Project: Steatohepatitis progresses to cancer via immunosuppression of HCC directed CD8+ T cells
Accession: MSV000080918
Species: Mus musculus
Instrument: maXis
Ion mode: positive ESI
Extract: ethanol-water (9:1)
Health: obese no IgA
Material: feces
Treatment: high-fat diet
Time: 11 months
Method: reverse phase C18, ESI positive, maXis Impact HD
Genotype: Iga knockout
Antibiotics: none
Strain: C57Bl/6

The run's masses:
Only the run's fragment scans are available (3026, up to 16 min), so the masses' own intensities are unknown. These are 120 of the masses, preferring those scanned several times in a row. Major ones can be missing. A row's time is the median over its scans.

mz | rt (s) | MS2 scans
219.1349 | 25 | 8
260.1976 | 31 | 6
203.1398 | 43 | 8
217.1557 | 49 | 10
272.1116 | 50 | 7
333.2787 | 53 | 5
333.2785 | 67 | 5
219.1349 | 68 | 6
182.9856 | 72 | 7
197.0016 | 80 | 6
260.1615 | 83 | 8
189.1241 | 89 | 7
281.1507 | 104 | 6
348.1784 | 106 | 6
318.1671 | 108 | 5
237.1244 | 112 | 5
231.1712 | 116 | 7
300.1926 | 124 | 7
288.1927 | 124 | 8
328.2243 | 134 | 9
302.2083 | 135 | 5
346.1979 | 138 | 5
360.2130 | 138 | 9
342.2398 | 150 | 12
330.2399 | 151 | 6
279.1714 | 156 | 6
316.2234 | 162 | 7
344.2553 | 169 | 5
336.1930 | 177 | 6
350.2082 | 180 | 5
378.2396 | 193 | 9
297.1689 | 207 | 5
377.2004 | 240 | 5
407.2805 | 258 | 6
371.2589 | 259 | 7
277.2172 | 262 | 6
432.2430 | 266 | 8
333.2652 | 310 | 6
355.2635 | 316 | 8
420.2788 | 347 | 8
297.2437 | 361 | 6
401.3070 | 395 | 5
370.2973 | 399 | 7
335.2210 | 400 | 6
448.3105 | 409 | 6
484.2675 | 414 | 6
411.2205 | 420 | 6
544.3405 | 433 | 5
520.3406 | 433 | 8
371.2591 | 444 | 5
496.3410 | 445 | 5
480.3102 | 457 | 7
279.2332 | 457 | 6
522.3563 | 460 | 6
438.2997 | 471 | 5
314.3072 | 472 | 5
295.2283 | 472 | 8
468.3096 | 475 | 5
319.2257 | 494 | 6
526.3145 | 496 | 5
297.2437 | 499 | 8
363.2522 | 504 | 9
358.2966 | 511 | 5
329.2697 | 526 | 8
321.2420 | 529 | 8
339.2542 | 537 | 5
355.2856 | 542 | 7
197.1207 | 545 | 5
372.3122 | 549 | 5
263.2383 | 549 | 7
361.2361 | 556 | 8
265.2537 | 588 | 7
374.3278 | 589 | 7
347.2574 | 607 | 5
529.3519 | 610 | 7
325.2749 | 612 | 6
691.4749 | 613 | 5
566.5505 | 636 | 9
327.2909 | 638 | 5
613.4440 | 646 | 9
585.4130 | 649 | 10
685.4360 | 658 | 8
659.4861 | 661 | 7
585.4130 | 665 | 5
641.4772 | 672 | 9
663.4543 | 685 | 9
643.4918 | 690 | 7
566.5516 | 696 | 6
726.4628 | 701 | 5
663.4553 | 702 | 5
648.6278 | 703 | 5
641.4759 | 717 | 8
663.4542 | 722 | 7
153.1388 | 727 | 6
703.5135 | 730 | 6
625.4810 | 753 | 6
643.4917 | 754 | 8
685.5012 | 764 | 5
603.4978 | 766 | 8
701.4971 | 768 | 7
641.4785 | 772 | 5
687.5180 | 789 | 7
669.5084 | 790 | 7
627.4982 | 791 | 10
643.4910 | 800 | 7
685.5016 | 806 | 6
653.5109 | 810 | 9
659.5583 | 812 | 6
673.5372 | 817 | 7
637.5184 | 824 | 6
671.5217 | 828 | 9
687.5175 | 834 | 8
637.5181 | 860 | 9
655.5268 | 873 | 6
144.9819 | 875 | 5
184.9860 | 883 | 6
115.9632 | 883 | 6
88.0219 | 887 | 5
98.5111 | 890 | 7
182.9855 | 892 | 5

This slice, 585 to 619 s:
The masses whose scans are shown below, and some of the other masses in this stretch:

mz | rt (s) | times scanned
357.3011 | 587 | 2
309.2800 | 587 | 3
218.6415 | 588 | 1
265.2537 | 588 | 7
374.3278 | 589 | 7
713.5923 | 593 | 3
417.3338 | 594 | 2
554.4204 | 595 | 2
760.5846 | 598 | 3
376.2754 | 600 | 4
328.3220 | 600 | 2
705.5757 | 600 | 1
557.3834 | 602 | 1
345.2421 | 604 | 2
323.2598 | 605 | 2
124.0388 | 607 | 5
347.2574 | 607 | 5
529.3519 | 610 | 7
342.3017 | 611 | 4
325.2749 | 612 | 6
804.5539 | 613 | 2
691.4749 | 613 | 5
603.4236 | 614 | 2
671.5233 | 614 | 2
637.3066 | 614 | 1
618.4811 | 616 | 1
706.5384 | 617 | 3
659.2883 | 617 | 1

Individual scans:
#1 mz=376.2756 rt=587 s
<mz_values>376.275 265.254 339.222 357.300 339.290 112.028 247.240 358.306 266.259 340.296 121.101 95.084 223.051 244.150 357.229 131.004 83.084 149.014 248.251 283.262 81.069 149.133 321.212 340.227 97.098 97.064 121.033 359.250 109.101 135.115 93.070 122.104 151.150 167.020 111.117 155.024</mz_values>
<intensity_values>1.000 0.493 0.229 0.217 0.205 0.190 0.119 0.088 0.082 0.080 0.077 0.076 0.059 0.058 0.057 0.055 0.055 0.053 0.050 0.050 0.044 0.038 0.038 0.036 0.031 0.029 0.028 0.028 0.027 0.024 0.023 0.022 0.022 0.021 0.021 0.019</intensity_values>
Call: By mass alone: 149.133 C11H17+, 121.101 C9H13+, 109.101 C8H13+.

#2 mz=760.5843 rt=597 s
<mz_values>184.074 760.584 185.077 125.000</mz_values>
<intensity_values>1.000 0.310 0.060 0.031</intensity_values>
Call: Fragments are those of a phosphatidylcholine. Mass fits PC 34:1, C42H82NO8P, as [M+H]+.
Assigned peaks: 184.074: C5H15NO4P+; 760.584: C42H83NO8P+ (precursor)

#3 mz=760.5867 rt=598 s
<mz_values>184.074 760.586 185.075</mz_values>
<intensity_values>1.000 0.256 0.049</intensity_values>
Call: Lipid: PC 34:1 (C42H82NO8P, [M+H]+).
Assigned peaks: 184.074: C5H15NO4P+; 760.586: C42H83NO8P+ (precursor)

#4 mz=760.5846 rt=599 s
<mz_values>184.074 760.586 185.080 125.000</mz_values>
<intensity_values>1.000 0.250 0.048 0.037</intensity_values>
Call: Lipid: PC 34:1 (C42H82NO8P, [M+H]+). Only the total of carbons and double bonds is known.
Assigned peaks: 184.074: C5H15NO4P+; 760.586: C42H83NO8P+ (precursor)

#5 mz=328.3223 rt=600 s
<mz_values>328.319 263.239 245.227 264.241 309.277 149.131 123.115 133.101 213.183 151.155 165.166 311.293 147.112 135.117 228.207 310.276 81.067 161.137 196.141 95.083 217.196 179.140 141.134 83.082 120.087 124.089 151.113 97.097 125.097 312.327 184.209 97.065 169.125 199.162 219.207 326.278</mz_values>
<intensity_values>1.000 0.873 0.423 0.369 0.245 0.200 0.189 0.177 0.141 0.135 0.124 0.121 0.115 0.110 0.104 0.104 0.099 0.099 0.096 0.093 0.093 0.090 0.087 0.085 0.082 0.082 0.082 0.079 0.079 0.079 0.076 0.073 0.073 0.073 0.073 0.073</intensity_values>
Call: Best ion formula, uncertain: C20H42NO2+. Some main peaks are unassigned, so the spectrum may be mixed.

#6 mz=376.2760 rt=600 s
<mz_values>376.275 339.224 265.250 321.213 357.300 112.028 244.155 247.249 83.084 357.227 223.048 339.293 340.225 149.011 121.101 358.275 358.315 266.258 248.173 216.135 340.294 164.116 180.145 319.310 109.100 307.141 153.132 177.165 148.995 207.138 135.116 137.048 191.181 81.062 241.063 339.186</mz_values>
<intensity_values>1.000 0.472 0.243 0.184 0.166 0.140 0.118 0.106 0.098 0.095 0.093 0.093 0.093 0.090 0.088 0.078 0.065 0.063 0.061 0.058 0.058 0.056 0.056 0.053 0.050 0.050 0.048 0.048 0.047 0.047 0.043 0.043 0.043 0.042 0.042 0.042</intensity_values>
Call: By mass alone: 135.116 C10H15+, 121.101 C9H13+.

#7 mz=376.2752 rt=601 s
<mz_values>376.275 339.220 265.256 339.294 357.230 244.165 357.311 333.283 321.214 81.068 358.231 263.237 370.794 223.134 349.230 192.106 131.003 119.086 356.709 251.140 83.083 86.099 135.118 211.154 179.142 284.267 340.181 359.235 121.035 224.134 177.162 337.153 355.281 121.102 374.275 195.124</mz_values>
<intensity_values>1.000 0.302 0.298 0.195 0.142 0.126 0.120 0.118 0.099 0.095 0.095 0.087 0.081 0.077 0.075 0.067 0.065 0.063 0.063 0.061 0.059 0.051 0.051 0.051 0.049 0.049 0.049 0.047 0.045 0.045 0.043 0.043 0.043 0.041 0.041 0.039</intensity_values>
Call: By mass alone: 135.118 C10H15+, 121.102 C9H13+, 119.086 C9H11+.

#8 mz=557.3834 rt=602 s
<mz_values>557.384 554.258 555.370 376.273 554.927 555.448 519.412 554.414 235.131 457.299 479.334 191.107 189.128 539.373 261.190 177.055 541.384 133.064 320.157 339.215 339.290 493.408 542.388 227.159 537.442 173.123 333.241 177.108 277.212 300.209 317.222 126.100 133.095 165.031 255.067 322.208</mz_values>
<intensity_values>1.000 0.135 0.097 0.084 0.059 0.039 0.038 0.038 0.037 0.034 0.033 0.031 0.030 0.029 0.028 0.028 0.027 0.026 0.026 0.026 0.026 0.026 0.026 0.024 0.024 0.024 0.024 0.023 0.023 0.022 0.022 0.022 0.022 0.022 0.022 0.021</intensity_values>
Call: Losses from the precursor: H2O to 539.373, C6H6 to 479.334.

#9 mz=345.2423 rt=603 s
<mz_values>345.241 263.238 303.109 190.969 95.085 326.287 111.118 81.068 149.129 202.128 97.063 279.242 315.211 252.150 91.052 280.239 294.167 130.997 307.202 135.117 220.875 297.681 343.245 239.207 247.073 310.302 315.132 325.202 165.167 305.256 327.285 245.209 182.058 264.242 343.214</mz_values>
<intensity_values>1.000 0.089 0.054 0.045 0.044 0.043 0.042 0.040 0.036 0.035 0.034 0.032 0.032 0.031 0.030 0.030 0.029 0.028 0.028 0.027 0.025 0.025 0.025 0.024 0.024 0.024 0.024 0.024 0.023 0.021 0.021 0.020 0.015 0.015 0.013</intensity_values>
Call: Best ion formula, uncertain: C22H33O3+. This scan alone may not settle the call.

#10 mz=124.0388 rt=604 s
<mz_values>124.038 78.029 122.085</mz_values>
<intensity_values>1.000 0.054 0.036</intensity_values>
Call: Composition C6H6NO2+; not identified further. This scan alone may not settle the call.

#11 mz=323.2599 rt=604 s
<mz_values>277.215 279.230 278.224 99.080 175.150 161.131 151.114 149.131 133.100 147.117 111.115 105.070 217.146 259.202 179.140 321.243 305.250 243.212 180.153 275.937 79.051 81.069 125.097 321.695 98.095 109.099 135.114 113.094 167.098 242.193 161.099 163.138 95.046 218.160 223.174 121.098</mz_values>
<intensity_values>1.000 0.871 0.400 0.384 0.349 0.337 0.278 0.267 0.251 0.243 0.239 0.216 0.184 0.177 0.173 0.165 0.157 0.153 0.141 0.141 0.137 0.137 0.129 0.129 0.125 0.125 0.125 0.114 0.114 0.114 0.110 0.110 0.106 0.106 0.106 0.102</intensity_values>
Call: By mass alone: 147.117 C11H15+, 105.070 C8H9+, 81.069 C6H9+.

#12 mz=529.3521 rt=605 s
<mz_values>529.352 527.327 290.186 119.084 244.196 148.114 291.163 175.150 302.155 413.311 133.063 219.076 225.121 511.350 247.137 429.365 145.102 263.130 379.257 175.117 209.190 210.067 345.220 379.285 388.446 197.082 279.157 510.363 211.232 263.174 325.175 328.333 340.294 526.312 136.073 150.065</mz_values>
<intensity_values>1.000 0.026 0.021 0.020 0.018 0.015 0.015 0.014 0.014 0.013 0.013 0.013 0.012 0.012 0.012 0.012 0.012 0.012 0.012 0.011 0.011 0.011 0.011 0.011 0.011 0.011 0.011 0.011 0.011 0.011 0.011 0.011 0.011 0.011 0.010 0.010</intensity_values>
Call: Best ion formula, uncertain: C30H50NaO6+. This scan alone may not settle the call.

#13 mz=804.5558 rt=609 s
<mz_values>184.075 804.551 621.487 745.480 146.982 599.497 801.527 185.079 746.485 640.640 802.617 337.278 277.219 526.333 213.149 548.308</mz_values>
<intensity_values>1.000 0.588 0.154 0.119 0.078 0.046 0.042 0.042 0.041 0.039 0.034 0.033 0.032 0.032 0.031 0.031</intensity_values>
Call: Lipid PC 38:7 (C46H78NO8P, [M+H]+); chains and positions are not fixed.
Assigned peaks: 745.480: C43H70O8P+ (loss of C3H9N); 804.551: C46H79NO8P+ (precursor)

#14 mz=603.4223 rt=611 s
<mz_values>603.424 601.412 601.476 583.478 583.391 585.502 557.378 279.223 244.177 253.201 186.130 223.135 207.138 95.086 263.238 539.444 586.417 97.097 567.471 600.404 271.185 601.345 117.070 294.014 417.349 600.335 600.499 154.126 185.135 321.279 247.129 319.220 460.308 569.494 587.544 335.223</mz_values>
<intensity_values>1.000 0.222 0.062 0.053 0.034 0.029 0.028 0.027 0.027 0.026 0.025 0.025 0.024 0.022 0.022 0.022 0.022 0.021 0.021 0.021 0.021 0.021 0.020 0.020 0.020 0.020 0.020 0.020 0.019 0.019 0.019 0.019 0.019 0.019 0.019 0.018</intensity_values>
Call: Losses from the precursor: C2H6O to 557.378. By mass alone: 117.070 C9H9+, 95.086 C7H11+.

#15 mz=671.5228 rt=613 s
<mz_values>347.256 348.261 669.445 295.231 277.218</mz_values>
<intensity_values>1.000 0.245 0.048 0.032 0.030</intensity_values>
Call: Best ion formula, uncertain: C40H72NaO6+.

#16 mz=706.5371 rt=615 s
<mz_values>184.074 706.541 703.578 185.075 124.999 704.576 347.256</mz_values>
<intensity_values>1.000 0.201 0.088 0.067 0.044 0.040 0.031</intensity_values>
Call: PC 30:0, C38H76NO8P, [M+H]+; phosphatidylcholine by its class-specific fragments. Sum composition; the individual chains are not resolved.
Assigned peaks: 124.999: C2H6O4P+; 184.074: C5H15NO4P+; 706.541: C38H77NO8P+ (precursor)

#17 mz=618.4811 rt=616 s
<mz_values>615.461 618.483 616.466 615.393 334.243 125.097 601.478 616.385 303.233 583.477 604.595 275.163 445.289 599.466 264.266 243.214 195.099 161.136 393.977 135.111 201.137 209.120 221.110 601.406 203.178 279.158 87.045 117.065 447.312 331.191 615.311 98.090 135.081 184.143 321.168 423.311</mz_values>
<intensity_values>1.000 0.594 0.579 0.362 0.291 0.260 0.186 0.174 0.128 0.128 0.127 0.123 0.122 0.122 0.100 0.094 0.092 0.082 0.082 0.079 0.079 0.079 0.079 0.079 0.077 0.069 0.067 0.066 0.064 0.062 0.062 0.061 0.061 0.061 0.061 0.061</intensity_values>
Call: By mass alone: 135.081 C9H11O+, 125.097 C8H13O+, 117.065 C4H9N2O2+.

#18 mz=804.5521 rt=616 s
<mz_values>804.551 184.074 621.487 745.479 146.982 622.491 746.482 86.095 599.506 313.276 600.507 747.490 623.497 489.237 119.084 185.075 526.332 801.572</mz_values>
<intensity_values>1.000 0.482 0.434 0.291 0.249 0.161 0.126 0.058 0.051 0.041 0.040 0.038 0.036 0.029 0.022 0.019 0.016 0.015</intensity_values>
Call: Composition C44H80NNaO8P+; not identified further.
Assigned peaks: 146.982: C2H5NaO4P+; 489.237: C25H39NaO6P+; 599.506: C39H67O4+; 600.507: C33H72NNaO4P+; 745.479: C41H71NaO8P+ (loss of C3H9N); 747.490: C41H73NaO8P+ (loss of C3H7N); 804.551: C44H80NNaO8P+ (precursor)

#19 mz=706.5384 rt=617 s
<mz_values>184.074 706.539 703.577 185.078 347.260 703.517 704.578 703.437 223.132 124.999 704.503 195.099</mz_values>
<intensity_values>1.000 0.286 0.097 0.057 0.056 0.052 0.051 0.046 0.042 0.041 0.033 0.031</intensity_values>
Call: phosphatidylcholine; PC 30:0; C38H76NO8P; [M+H]+. Only the total of carbons and double bonds is known.
Assigned peaks: 184.074: C5H15NO4P+; 223.132: C13H19O3+; 347.260: C22H35O3+; 706.539: C38H77NO8P+ (precursor)

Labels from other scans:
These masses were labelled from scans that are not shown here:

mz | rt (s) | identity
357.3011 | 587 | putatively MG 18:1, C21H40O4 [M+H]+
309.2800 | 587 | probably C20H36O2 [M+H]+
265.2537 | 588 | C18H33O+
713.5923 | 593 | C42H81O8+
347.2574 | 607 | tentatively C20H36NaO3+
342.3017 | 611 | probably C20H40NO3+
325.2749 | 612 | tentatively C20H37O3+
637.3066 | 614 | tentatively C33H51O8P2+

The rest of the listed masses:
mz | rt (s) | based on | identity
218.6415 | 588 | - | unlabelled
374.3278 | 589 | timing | probably [M+NH4]+ of the molecule that gives 357.3011 (putatively MG 18:1)
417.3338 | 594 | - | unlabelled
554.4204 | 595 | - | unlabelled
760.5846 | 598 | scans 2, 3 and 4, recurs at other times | PC 34:1, C42H82NO8P [M+H]+ (perhaps background, or a peak's tail)
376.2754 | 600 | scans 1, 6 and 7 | unlabelled
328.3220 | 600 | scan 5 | tentatively C20H42NO2+ (the spectrum may be mixed)
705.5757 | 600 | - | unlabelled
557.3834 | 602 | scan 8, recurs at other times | unlabelled (perhaps background, or a peak's tail)
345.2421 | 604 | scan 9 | tentatively C22H33O3+
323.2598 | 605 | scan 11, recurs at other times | unlabelled (perhaps background, or a peak's tail)
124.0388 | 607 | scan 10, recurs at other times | probably C6H6NO2+ (perhaps background, or a peak's tail)
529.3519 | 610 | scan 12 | tentatively C30H50NaO6+
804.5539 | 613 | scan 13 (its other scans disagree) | PC 38:7, C46H78NO8P [M+H]+
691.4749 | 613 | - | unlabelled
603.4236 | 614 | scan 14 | unlabelled
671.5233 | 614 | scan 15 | tentatively C40H72NaO6+
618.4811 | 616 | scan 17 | unlabelled
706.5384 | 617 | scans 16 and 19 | PC 30:0, C38H76NO8P [M+H]+
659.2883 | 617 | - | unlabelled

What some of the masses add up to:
- At 587 s, 2 masses probably come from one molecule, putatively MG 18:1 (C21H40O4): 357.3011 [M+H]+ and 374.3278 [M+NH4]+.